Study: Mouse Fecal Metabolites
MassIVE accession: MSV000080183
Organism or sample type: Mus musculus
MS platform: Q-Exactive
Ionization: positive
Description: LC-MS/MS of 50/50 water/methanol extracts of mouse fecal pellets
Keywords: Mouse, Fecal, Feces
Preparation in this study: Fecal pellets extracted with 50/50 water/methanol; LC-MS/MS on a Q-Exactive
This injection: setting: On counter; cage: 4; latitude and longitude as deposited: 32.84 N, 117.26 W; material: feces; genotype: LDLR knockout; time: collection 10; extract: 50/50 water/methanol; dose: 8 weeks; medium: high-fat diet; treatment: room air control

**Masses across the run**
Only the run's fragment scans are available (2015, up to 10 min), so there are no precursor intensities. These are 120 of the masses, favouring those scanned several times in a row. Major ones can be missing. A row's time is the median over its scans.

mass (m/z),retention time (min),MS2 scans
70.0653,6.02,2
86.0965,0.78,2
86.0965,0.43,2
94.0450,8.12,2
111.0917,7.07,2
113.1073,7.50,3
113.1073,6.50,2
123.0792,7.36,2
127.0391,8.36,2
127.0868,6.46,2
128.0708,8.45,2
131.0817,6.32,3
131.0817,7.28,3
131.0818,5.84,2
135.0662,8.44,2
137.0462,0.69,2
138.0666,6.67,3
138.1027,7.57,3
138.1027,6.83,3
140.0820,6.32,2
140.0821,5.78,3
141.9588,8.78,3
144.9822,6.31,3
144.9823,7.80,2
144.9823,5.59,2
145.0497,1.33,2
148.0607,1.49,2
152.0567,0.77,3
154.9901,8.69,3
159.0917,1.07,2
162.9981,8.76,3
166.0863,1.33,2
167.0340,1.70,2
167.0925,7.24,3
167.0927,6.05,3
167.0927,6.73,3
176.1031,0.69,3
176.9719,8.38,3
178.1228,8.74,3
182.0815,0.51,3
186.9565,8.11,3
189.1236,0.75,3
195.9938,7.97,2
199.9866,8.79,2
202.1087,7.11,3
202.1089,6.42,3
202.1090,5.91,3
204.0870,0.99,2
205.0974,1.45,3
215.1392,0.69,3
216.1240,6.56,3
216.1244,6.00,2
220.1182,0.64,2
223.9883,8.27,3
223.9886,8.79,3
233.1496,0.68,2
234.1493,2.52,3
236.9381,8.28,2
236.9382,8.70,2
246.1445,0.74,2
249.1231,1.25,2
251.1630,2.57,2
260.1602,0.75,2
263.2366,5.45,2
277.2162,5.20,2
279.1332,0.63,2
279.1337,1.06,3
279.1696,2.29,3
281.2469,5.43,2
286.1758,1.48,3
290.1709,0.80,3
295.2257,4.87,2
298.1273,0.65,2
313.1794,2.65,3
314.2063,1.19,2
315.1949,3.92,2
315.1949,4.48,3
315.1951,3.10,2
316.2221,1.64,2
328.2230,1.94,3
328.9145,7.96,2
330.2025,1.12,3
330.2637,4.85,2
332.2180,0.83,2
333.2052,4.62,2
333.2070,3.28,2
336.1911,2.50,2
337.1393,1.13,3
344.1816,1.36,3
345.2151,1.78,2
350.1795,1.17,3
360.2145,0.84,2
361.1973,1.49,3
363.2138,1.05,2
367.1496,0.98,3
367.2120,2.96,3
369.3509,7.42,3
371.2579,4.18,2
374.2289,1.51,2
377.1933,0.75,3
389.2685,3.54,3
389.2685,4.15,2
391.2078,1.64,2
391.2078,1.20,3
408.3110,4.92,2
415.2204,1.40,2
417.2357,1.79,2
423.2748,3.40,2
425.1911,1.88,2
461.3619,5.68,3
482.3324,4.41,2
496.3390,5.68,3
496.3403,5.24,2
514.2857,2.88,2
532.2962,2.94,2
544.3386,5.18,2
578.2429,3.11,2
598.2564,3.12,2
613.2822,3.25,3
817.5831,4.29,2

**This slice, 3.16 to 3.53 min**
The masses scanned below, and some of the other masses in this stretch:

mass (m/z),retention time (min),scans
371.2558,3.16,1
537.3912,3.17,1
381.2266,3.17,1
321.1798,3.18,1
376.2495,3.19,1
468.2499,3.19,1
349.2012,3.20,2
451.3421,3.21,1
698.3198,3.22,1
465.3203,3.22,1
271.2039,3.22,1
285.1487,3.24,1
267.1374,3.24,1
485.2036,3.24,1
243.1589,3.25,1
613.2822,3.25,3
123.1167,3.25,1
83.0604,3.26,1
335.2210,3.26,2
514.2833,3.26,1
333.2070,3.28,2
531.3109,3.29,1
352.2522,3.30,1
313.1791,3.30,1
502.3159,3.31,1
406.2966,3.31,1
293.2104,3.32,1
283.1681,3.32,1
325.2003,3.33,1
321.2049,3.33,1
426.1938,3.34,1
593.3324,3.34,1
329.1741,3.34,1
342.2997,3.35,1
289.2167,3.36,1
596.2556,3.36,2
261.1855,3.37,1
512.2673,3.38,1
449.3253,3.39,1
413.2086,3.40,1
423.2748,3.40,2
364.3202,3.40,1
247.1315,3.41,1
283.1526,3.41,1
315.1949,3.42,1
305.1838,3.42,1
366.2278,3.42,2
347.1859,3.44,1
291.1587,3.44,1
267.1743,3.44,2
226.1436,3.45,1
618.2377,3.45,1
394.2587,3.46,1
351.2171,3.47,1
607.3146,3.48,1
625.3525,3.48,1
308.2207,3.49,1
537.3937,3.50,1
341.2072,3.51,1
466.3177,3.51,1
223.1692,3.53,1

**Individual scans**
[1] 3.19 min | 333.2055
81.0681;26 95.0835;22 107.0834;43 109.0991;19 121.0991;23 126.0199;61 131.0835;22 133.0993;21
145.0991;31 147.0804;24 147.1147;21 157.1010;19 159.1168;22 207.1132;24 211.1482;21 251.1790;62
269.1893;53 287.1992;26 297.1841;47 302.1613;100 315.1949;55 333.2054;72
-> The ion is C20H29O4+. A better scan would help confirm this. Much of the strong signal is not assigned to this ion.

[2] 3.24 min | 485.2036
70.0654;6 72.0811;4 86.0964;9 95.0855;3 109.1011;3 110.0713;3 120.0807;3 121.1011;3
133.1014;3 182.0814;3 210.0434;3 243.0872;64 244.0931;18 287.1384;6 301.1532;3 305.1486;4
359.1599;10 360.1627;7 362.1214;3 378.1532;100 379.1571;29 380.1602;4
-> Small ions: 86.0964 C5H12N+, 70.0654 C4H8N+.

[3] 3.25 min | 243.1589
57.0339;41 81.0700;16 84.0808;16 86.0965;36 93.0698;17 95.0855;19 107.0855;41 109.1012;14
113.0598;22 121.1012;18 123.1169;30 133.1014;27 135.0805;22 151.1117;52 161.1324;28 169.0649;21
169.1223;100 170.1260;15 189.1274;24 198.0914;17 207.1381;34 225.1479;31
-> Mass differences fit H2O to 225.1479, 2 H2O to 207.1381, 3 H2O to 189.1274. Small ions: 123.1169 C9H15+, 121.1012 C9H13+, 109.1012 C8H13+, 107.0855 C8H11+, 95.0855 C7H11+, 93.0698 C7H9+, 86.0965 C5H12N+, 84.0808 C5H10N+, 81.0700 C6H9+, 57.0339 C3H5O+. Possible markers: 86.0965 (leucine or isoleucine immonium), 84.0808 (lysine or pipecolate immonium).

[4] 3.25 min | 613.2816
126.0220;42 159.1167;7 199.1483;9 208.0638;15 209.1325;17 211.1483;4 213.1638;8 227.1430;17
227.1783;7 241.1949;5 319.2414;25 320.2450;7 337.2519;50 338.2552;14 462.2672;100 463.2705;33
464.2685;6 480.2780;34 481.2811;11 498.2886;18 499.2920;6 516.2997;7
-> [M+NH4]+ of C26H45NO10S2; a weak lead is 3-Sulfocholyltaurine, CC(CCC(=O)NCCS(=O)(=O)O)C1CCC2C3C(O)CC4CC(OS(=O)(=O)O)CCC4(C)C3CC(O)C12C or something close to it. Estimated probability 0.52.
Possible structures for C26H45NO10S2 [M+NH4]+ (probability):
- 3-Sulfocholyltaurine, CC(CCC(=O)NCCS(=O)(=O)O)C1CCC2C3C(O)CC4CC(OS(=O)(=O)O)CCC4(C)C3CC(O)C12C: 28%
- CC(CCC(=O)NCCS(=O)(=O)O)C1CCC2C3C(OS(=O)(=O)O)CC4CC(O)CCC4(C)C3CC(O)C12C: 14%
- CC(CCC(=O)NCCS(=O)(=O)O)C1CCC2C3C(O)CC4CC(O)CCC4(C)C3CC(OS(=O)(=O)O)C12C (in silico): 3%
- none of these: 55%
Fragment ions:
- 126.0220 C2H8NO3S+
- 159.1167 C12H15+
- 199.1483 C15H19+
- 208.0638 C7H14NO4S+
- 211.1483 C16H19+
- 213.1638 C16H21+
- 227.1430 C16H19O+
- 227.1783 C17H23+
- 241.1949 C18H25+
- 462.2672 C22H40NO9+
- 464.2685 C22H42NO7S+
- 480.2780 C22H42NO10+
- 498.2886 C23H48NO6S2+
- 516.2997 C26H46NO7S+ loss of H3NO3S

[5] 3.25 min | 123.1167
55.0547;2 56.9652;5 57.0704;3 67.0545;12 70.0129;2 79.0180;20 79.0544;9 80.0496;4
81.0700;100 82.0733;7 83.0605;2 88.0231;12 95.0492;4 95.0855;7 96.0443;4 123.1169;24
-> The ion is C9H15+. Estimated probability 1.00.
Fragment ions:
- 67.0545 C5H7+ loss of C4H8
- 79.0544 C6H7+ loss of C3H8
- 81.0700 C6H9+ loss of C3H6
- 95.0855 C7H11+ loss of C2H4
- 123.1169 precursor

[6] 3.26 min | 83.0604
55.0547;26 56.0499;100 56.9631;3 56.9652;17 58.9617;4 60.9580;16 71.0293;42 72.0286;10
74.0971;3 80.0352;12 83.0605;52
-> C4H7N2+; most likely C4H6N2 as [M+H]+. No structure assigned.

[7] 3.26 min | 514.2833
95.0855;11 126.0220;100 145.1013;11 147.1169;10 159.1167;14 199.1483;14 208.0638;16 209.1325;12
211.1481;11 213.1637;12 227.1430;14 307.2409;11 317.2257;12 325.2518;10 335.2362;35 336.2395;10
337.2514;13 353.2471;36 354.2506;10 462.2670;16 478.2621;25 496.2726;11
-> [M+H]+ of C26H43NO7S; best candidate, uncertain: 7-oxo-taurodeoxycholate, CC(CCC(=O)NCCS(=O)(=O)O)C1CCC2C3C(=O)CC4CC(O)CCC4(C)C3CC(O)C12C. Estimated probability 0.51.
Possible structures for C26H43NO7S [M+H]+ (probability):
- 7-oxo-taurodeoxycholate, CC(CCC(=O)NCCS(=O)(=O)O)C1CCC2C3C(=O)CC4CC(O)CCC4(C)C3CC(O)C12C: 51%
- none of these: 49%
Fragment ions:
- 95.0855 C7H11+
- 126.0220 C2H8NO3S+
- 145.1013 C11H13+
- 147.1169 C11H15+
- 159.1167 C12H15+
- 199.1483 C15H19+
- 208.0638 C7H14NO4S+
- 209.1325 C16H17+
- 211.1481 C16H19+
- 213.1637 C16H21+
- 227.1430 C16H19O+
- 307.2409 C23H31+
- 317.2257 C24H29+
- 325.2518 C23H33O+
- 335.2362 C24H31O+
- 337.2514 C24H33O+
- 353.2471 C24H33O2+
- 478.2621 C26H40NO5S+ loss of 2 H2O
- 496.2726 C26H42NO6S+ loss of H2O

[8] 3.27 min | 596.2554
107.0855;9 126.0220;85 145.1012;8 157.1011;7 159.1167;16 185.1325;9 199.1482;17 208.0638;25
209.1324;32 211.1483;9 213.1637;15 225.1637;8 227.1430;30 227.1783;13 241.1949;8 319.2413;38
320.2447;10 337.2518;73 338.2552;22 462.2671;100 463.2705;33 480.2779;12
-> [M+H]+ of C26H45NO10S2; a weak lead is 3-Sulfocholyltaurine, CC(CCC(=O)NCCS(=O)(=O)O)C1CCC2C3C(O)CC4CC(OS(=O)(=O)O)CCC4(C)C3CC(O)C12C or something close to it. Estimated probability 0.52. Class: Steroids and steroid derivatives.
Possible structures for C26H45NO10S2 [M+H]+ (probability):
- 3-Sulfocholyltaurine, CC(CCC(=O)NCCS(=O)(=O)O)C1CCC2C3C(O)CC4CC(OS(=O)(=O)O)CCC4(C)C3CC(O)C12C: 40%
- CC(CCC(=O)NCCS(=O)(=O)O)C1CCC2C3C(OS(=O)(=O)O)CC4CC(O)CCC4(C)C3CC(O)C12C: 13%
- CC(CCC(=O)NCCS(=O)(=O)O)C1CCC2C3C(OS(=O)(=O)O)C(O)C4CC(O)CCC4(C)C3CCC12C: 6%
- none of these: 41%
Fragment ions:
- 107.0855 C8H11+
- 126.0220 C2H8NO3S+
- 145.1012 C11H13+
- 157.1011 C12H13+
- 159.1167 C12H15+
- 185.1325 C14H17+
- 199.1482 C15H19+
- 208.0638 C7H14NO4S+
- 209.1324 C16H17+
- 211.1483 C16H19+
- 213.1637 C16H21+
- 225.1637 C17H21+
- 227.1430 C16H19O+
- 227.1783 C17H23+
- 241.1949 C18H25+
- 319.2413 C24H31+
- 337.2518 C24H33O+
- 462.2671 C22H40NO9+
- 480.2779 C22H42NO10+

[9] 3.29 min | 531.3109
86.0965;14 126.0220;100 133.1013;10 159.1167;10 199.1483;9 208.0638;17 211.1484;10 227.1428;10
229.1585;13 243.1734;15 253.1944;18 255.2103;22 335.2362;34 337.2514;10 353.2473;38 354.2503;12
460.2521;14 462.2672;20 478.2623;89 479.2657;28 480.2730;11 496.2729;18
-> Appears at about the same time as scan 7, and together they fit one molecule, C26H43NO7S, as [M+H]+ there and [M+NH4]+ here. So this ion is probably C26H47N2O7S+.
Possible structures for C26H43NO7S [M+NH4]+ (probability):
- CC(CCC(=O)NCCS(=O)(=O)O)C1CCC2C3C(=O)C(O)C4CC(O)CCC4(C)C3CCC12C (in silico): 14%
- none of these: 86%
Fragment ions:
- 86.0965 C5H12N+
- 126.0220 C2H8NO3S+
- 133.1013 C10H13+
- 159.1167 C12H15+
- 199.1483 C15H19+
- 208.0638 C7H14NO4S+
- 211.1484 C16H19+
- 227.1428 C16H19O+
- 229.1585 C16H21O+
- 243.1734 C17H23O+
- 253.1944 C19H25+
- 255.2103 C19H27+
- 460.2521 C26H38NO4S+
- 478.2623 C26H40NO5S+ loss of 2 H2O + NH3
- 496.2729 C26H42NO6S+ loss of H2O + NH3

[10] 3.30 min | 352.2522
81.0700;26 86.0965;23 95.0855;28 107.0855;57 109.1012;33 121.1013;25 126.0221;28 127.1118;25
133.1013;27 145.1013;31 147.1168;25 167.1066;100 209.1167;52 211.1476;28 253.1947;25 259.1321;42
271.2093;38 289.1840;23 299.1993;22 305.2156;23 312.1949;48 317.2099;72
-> Small ions: 147.1168 C11H15+, 145.1013 C11H13+, 133.1013 C10H13+, 121.1013 C9H13+, 109.1012 C8H13+, 107.0855 C8H11+, 95.0855 C7H11+, 86.0965 C5H12N+, 81.0700 C6H9+. Possible markers: 86.0965 (leucine or isoleucine immonium).

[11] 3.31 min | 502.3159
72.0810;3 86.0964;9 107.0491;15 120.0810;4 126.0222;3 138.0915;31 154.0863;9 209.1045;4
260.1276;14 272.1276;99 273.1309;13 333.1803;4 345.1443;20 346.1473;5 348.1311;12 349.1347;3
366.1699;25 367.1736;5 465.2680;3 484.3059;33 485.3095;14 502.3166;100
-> Tentative composition C29H44NO6+. A better scan would help confirm this. Estimated probability 0.77.
Fragment ions:
- 86.0964 C5H12N+
- 107.0491 C7H7O+
- 138.0915 C8H12NO+
- 154.0863 C8H12NO2+
- 260.1276 C15H18NO3+
- 272.1276 C16H18NO3+
- 484.3059 C29H42NO5+ loss of H2O
- 502.3166 precursor

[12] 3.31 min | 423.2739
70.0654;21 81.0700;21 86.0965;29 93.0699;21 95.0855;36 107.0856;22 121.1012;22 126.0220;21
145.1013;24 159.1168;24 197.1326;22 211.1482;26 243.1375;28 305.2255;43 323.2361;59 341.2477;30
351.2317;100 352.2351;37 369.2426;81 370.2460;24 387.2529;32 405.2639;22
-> Mass differences fit H2O to 405.2639, 2 H2O to 387.2529, 3 H2O to 369.2426. Small ions: 159.1168 C12H15+, 145.1013 C11H13+, 121.1012 C9H13+, 107.0856 C8H11+, 95.0855 C7H11+, 93.0699 C7H9+, 86.0965 C5H12N+, 81.0700 C6H9+, 70.0654 C4H8N+. Possible markers: 86.0965 (leucine or isoleucine immonium), 70.0654 (proline immonium).

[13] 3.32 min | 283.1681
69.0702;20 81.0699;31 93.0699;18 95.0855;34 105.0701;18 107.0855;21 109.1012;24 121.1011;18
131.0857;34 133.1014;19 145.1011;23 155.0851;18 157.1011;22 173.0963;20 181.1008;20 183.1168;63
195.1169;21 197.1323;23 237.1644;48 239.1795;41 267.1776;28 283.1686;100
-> Tentative composition C19H23O2+. Estimated probability 0.76.
Fragment ions:
- 69.0702 C5H9+
- 81.0699 C6H9+
- 93.0699 C7H9+
- 95.0855 C7H11+
- 105.0701 C8H9+
- 107.0855 C8H11+
- 109.1012 C8H13+
- 121.1011 C9H13+
- 131.0857 C10H11+
- 133.1014 C10H13+
- 145.1011 C11H13+
- 155.0851 C12H11+
- 157.1011 C12H13+
- 173.0963 C12H13O+
- 181.1008 C14H13+
- 183.1168 C14H15+
- 195.1169 C15H15+ loss of C4H8O2
- 197.1323 C15H17+ loss of C4H6O2
- 237.1644 C18H21+ loss of CH2O2
- 239.1795 C18H23+ loss of CO2
- 283.1686 precursor

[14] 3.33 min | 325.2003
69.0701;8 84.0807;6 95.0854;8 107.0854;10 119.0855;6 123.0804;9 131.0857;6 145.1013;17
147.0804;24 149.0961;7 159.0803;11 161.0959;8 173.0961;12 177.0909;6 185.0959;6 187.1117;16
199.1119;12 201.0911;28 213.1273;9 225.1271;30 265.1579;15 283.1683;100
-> The ion is C18H29O5+. A better scan would help confirm this. Much of the strong signal is not assigned to this ion.

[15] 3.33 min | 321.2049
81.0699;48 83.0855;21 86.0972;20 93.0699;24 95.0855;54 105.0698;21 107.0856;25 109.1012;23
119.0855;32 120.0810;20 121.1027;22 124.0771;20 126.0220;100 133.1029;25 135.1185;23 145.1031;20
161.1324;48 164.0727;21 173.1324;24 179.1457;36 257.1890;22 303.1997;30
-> Mass differences fit CH2O2 + H2O to 257.1890. Small ions: 173.1324 C13H17+, 161.1324 C12H17+, 120.0810 C8H10N+, 119.0855 C9H11+, 109.1012 C8H13+, 107.0856 C8H11+, 105.0698 C8H9+, 95.0855 C7H11+, 93.0699 C7H9+, 86.0972 C5H12N+, 83.0855 C6H11+, 81.0699 C6H9+. Possible markers: 120.0810 (phenylalanine immonium), 86.0972 (leucine or isoleucine immonium).

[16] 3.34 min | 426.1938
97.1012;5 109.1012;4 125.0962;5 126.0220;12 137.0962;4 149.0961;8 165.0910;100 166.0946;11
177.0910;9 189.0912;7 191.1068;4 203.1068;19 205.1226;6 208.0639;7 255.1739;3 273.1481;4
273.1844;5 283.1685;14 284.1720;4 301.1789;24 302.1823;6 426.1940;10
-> C21H32NO6S+; most likely C21H31NO6S as [M+H]+. No structure assigned. Estimated probability 0.83.
Fragment ions:
- 97.1012 C7H13+
- 109.1012 C8H13+
- 125.0962 C8H13O+
- 126.0220 C2H8NO3S+
- 149.0961 C10H13O+
- 165.0910 C10H13O2+
- 177.0910 C11H13O2+
- 189.0912 C12H13O2+
- 191.1068 C12H15O2+
- 203.1068 C13H15O2+
- 205.1226 C13H17O2+
- 208.0639 C7H14NO4S+
- 273.1844 C18H25O2+
- 283.1685 C19H23O2+
- 301.1789 C19H25O3+
- 426.1940 precursor

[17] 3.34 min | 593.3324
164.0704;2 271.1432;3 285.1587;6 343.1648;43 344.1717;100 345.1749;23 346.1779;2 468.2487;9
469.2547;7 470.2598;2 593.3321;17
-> C33H45N4O6+; most likely C33H44N4O6 as [M+H]+. No structure assigned. Estimated probability 0.74.
Possible structures for C33H44N4O6 [M+H]+ (probability):
- CCC1=C(C)C(Cc2[nH]c(C=C3N=C(CC4NC(=O)C(C)C4CC)C(C)=C3CCC(=O)O)c(CCC(=O)O)c2C)NC1=O (in silico): 16%
- none of these: 84%
Fragment ions:
- 285.1587 C17H21N2O2+
- 343.1648 C19H23N2O4+
- 468.2487 C26H34N3O5+
- 593.3321 precursor

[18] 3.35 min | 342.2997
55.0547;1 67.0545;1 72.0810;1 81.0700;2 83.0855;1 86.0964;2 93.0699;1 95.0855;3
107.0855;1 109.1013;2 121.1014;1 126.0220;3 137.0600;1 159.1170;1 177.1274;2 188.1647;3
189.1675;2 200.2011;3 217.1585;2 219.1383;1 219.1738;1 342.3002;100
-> Tentative composition C20H40NO3+. Estimated probability 0.73.
Fragment ions:
- 55.0547 C4H7+
- 67.0545 C5H7+
- 72.0810 C4H10N+
- 81.0700 C6H9+
- 83.0855 C6H11+
- 86.0964 C5H12N+
- 93.0699 C7H9+
- 95.0855 C7H11+
- 107.0855 C8H11+
- 109.1013 C8H13+
- 121.1014 C9H13+
- 137.0600 C8H9O2+
- 159.1170 C12H15+
- 177.1274 C12H17O+
- 188.1647 C10H22NO2+
- 200.2011 C12H26NO+
- 342.3002 precursor

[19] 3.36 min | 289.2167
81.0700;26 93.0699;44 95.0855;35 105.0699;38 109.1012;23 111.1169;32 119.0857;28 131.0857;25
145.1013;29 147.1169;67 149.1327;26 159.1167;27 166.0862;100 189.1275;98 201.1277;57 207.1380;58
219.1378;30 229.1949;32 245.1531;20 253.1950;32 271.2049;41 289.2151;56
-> Tentative composition C19H29O2+. A better scan would help confirm this. Estimated probability 0.86.
Fragment ions:
- 81.0700 C6H9+
- 93.0699 C7H9+
- 95.0855 C7H11+
- 105.0699 C8H9+
- 109.1012 C8H13+
- 111.1169 C8H15+
- 119.0857 C9H11+
- 131.0857 C10H11+
- 145.1013 C11H13+
- 147.1169 C11H15+
- 149.1327 C11H17+
- 159.1167 C12H15+
- 189.1275 C13H17O+
- 201.1277 C14H17O+ loss of C5H12O
- 207.1380 C13H19O2+ loss of C6H10
- 219.1378 C14H19O2+ loss of C5H10
- 229.1949 C17H25+ loss of C2H4O2
- 245.1531 C16H21O2+ loss of C3H8
- 253.1950 C19H25+ loss of 2 H2O
- 271.2049 C19H27O+ loss of H2O
- 289.2151 precursor

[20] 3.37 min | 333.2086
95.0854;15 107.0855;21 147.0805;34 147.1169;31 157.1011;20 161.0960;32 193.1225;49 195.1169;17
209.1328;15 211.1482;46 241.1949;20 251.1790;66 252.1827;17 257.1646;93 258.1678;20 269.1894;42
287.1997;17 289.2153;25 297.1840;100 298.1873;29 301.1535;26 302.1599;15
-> The ion is C20H29O4+. A better scan would help confirm this. Estimated probability 0.95.
Fragment ions:
- 95.0854 C7H11+
- 107.0855 C8H11+
- 147.0805 C10H11O+
- 147.1169 C11H15+
- 157.1011 C12H13+
- 161.0960 C11H13O+
- 193.1225 C12H17O2+
- 211.1482 C16H19+
- 241.1949 C18H25+ loss of C2H4O4
- 251.1790 C19H23+
- 269.1894 C19H25O+ loss of CH2O2 + H2O
- 287.1997 C19H27O2+ loss of CH2O2
- 289.2153 C19H29O2+ loss of CO2
- 297.1840 C20H25O2+ loss of 2 H2O

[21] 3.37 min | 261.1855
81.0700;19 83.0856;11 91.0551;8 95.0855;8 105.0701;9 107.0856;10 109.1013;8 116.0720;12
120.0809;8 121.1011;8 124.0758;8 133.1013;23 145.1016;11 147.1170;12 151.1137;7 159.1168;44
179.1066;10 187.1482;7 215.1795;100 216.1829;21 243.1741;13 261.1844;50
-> The ion is C17H25O2+. Estimated probability 1.00.
Fragment ions:
- 81.0700 C6H9+
- 83.0856 C6H11+
- 91.0551 C7H7+
- 95.0855 C7H11+
- 105.0701 C8H9+
- 107.0856 C8H11+
- 109.1013 C8H13+
- 121.1011 C9H13+
- 133.1013 C10H13+
- 145.1016 C11H13+
- 147.1170 C11H15+
- 159.1168 C12H15+
- 179.1066 C11H15O2+ loss of C6H10
- 187.1482 C14H19+ loss of C3H6O2
- 215.1795 C16H23+ loss of CH2O2
- 243.1741 C17H23O+ loss of H2O
- 261.1844 precursor

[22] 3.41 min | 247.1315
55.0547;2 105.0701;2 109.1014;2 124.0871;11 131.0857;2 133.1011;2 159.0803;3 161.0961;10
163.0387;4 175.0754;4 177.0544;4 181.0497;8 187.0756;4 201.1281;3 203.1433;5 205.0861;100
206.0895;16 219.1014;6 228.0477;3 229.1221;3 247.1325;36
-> The ion is C15H19O3+. Estimated probability 1.00.
Fragment ions:
- 161.0961 C11H13O+ loss of C4H6O2
- 163.0387 C9H7O3+ loss of C6H12
- 175.0754 C11H11O2+ loss of C4H8O
- 203.1433 C14H19O+ loss of CO2
- 205.0861 C12H13O3+ loss of C3H6
- 219.1014 C13H15O3+ loss of C2H4
- 247.1325 precursor

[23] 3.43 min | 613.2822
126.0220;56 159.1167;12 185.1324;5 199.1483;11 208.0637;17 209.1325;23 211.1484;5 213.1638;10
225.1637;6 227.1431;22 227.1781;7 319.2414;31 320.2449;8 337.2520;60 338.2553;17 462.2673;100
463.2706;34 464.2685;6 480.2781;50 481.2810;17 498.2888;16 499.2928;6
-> [M+NH4]+ of C26H45NO10S2; a weak lead is 3-Sulfocholyltaurine, CC(CCC(=O)NCCS(=O)(=O)O)C1CCC2C3C(O)CC4CC(OS(=O)(=O)O)CCC4(C)C3CC(O)C12C or something close to it. Estimated probability 0.52.
Possible structures for C26H45NO10S2 [M+NH4]+ (probability):
- 3-Sulfocholyltaurine, CC(CCC(=O)NCCS(=O)(=O)O)C1CCC2C3C(O)CC4CC(OS(=O)(=O)O)CCC4(C)C3CC(O)C12C: 28%
- CC(CCC(=O)NCCS(=O)(=O)O)C1CCC2C3C(OS(=O)(=O)O)CC4CC(O)CCC4(C)C3CC(O)C12C: 14%
- CC(CCC(=O)NCCS(=O)(=O)O)C1CCC2C3C(O)CC4CC(O)CCC4(C)C3CC(OS(=O)(=O)O)C12C (in silico): 3%
- none of these: 55%
Fragment ions:
- 126.0220 C2H8NO3S+
- 159.1167 C12H15+
- 185.1324 C14H17+
- 199.1483 C15H19+
- 208.0637 C7H14NO4S+
- 211.1484 C16H19+
- 213.1638 C16H21+
- 225.1637 C17H21+
- 227.1431 C16H19O+
- 227.1781 C17H23+
- 462.2673 C22H40NO9+
- 464.2685 C22H42NO7S+
- 498.2888 C23H48NO6S2+

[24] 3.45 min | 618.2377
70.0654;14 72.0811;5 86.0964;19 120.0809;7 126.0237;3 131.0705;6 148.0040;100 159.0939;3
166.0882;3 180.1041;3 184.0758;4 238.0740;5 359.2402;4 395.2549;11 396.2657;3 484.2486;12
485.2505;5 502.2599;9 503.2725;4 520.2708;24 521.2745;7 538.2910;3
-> [M+Na]+ of C26H45NO10S2; a weak lead is 3-Sulfocholyltaurine, CC(CCC(=O)NCCS(=O)(=O)O)C1CCC2C3C(O)CC4CC(OS(=O)(=O)O)CCC4(C)C3CC(O)C12C or something close to it. Estimated probability 0.51. Class: Steroids and steroid derivatives.
Possible structures for C26H45NO10S2 [M+Na]+ (probability):
- 3-Sulfocholyltaurine, CC(CCC(=O)NCCS(=O)(=O)O)C1CCC2C3C(O)CC4CC(OS(=O)(=O)O)CCC4(C)C3CC(O)C12C: 13%
- CC(CCC(=O)NCCS(=O)(=O)O)C1CCC2C3C(OS(=O)(=O)O)CC4CC(O)CCC4(C)C3CC(O)C12C: 9%
- CC(CCC(=O)NCCS(=O)(=O)O)C1CCC2C3C(OS(=O)(=O)O)C(O)C4CC(O)CCC4(C)C3CCC12C: 7%
- none of these: 71%
Fragment ions:
- 70.0654 C4H8N+
- 72.0811 C4H10N+
- 86.0964 C5H12N+
- 120.0809 C8H10N+
- 131.0705 C6H11O3+
- 238.0740 C8H16NO5S+
- 520.2708 C26H43NNaO6S+ loss of H2O4S

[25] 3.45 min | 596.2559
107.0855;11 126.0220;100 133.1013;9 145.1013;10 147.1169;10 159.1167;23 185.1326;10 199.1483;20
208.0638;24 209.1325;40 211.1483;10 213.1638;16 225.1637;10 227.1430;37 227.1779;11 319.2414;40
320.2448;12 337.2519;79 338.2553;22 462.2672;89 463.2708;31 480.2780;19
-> [M+H]+ of C26H45NO10S2; a weak lead is 3-Sulfocholyltaurine, CC(CCC(=O)NCCS(=O)(=O)O)C1CCC2C3C(O)CC4CC(OS(=O)(=O)O)CCC4(C)C3CC(O)C12C or something close to it. Estimated probability 0.52.
Possible structures for C26H45NO10S2 [M+H]+ (probability):
- 3-Sulfocholyltaurine, CC(CCC(=O)NCCS(=O)(=O)O)C1CCC2C3C(O)CC4CC(OS(=O)(=O)O)CCC4(C)C3CC(O)C12C: 23%
- CC(CCC(=O)NCCS(=O)(=O)O)C1CCC2C3C(OS(=O)(=O)O)CC4CC(O)CCC4(C)C3CC(O)C12C: 12%
- CC(CCC(=O)NCCS(=O)(=O)O)C1CCC2C3C(OS(=O)(=O)O)C(O)C4CC(O)CCC4(C)C3CCC12C: 4%
- none of these: 61%
Fragment ions:
- 107.0855 C8H11+
- 126.0220 C2H8NO3S+
- 133.1013 C10H13+
- 145.1013 C11H13+
- 147.1169 C11H15+
- 159.1167 C12H15+
- 185.1326 C14H17+
- 199.1483 C15H19+
- 208.0638 C7H14NO4S+
- 209.1325 C16H17+
- 211.1483 C16H19+
- 213.1638 C16H21+
- 225.1637 C17H21+
- 227.1430 C16H19O+
- 319.2414 C24H31+
- 337.2519 C24H33O+
- 462.2672 C22H40NO9+
- 480.2780 C22H42NO10+

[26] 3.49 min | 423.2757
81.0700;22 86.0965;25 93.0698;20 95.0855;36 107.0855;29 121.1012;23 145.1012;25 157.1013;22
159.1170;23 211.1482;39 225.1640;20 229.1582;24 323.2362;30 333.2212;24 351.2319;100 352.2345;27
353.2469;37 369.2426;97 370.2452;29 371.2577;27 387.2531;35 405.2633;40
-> Mass differences fit 2 H2O to 387.2531, 3 H2O to 369.2426. Small ions: 159.1170 C12H15+, 157.1013 C12H13+, 145.1012 C11H13+, 121.1012 C9H13+, 107.0855 C8H11+, 95.0855 C7H11+, 93.0698 C7H9+, 86.0965 C5H12N+, 81.0700 C6H9+. Possible markers: 86.0965 (leucine or isoleucine immonium). Tentative formulas, best first: C25H35N4O2+ 0.22.

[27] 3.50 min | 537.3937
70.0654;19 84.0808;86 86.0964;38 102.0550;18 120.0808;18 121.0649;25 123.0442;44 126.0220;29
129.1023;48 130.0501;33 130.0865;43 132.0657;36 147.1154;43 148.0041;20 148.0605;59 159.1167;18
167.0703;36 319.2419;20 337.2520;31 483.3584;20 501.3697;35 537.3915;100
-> Tentative composition C30H53N2O6+. Estimated probability 0.55.
Possible structures for C30H52N2O6 [M+H]+ (probability):
- Lys-CA, CC(CCC(=O)NC(CCCCN)C(=O)O)C1CCC2C3C(O)CC4CC(O)CCC4(C)C3CC(O)C12C: 7%
- Lys-bMCA, CC(CCC(=O)NC(CCCCN)C(=O)O)C1CCC2C3C(O)C(O)C4CC(O)CCC4(C)C3CCC12C (in silico): 7%
- none of these: 86%
Fragment ions:
- 70.0654 C4H8N+
- 84.0808 C5H10N+
- 86.0964 C5H12N+
- 102.0550 C4H8NO2+
- 120.0808 C8H10N+
- 121.0649 C8H9O+
- 123.0442 C7H7O2+
- 129.1023 C6H13N2O+
- 130.0501 C5H8NO3+
- 130.0865 C6H12NO2+
- 132.0657 C5H10NO3+
- 148.0605 C5H10NO4+
- 159.1167 C12H15+
- 167.0703 C9H11O3+
- 483.3584 C30H47N2O3+ loss of 3 H2O
- 501.3697 C30H49N2O4+ loss of 2 H2O
- 537.3915 precursor

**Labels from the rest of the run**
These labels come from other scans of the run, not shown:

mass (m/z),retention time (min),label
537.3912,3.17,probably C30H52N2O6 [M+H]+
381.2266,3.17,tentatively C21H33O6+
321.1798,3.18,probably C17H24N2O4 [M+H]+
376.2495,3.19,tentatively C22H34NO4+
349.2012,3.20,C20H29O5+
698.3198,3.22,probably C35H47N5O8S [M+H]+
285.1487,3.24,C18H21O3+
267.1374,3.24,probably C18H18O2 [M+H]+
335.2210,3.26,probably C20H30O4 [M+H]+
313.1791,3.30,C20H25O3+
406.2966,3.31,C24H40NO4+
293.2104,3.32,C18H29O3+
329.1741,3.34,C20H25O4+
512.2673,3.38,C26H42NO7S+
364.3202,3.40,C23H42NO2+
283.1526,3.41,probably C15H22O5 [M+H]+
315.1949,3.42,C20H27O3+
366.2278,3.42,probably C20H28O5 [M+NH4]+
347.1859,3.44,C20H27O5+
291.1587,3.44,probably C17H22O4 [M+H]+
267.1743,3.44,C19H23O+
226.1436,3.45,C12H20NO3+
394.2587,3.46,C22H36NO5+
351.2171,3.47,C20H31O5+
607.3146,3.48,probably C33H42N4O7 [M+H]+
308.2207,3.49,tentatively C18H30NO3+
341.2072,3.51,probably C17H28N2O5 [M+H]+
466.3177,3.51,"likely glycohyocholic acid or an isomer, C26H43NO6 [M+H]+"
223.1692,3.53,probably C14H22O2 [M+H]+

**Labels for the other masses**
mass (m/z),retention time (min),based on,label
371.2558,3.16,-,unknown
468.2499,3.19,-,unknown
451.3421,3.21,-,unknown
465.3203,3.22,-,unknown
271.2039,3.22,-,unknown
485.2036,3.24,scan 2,unknown
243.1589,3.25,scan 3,unknown
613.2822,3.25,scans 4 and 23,"tentatively 3-Sulfocholyltaurine or an isomer, C26H45NO10S2 [M+NH4]+"
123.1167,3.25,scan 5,C9H15+
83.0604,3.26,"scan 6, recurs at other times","probably C4H6N2 [M+H]+ (perhaps background, or a peak's tail)"
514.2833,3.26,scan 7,"tentatively 7-oxo-taurodeoxycholate, C26H43NO7S [M+H]+"
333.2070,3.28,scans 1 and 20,probably C20H29O4+ (the spectrum may be mixed)
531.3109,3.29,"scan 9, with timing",probably [M+NH4]+ of the molecule that gives 514.2833 (tentatively 7-oxo-taurodeoxycholate)
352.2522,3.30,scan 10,unknown
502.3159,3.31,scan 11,tentatively C29H44NO6+
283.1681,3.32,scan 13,tentatively C19H23O2+
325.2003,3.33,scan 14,probably C18H29O5+ (the spectrum may be mixed)
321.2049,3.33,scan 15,unknown
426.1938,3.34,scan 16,probably C21H31NO6S [M+H]+
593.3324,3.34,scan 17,probably C33H44N4O6 [M+H]+
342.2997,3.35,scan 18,tentatively C20H40NO3+
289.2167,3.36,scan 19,tentatively C19H29O2+
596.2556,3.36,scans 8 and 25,"tentatively 3-Sulfocholyltaurine or an isomer, C26H45NO10S2 [M+H]+"
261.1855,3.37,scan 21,C17H25O2+
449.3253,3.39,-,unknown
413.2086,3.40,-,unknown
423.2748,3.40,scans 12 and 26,unknown
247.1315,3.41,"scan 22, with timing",probably [M+H-2H2O]+ of the molecule that gives 283.1526 (C15H22O5)
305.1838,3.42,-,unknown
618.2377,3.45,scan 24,"tentatively 3-Sulfocholyltaurine or an isomer, C26H45NO10S2 [M+Na]+"
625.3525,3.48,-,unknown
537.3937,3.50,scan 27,tentatively C30H53N2O6+

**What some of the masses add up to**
- At 3.26 min, 2 masses probably come from one molecule, tentatively 7-oxo-taurodeoxycholate (C26H43NO7S): 514.2833 [M+H]+ and 531.3109 [M+NH4]+.
- At 3.41 min, 2 masses probably come from one molecule, C15H22O5: 283.1526 [M+H]+ and 247.1315 [M+H-2H2O]+.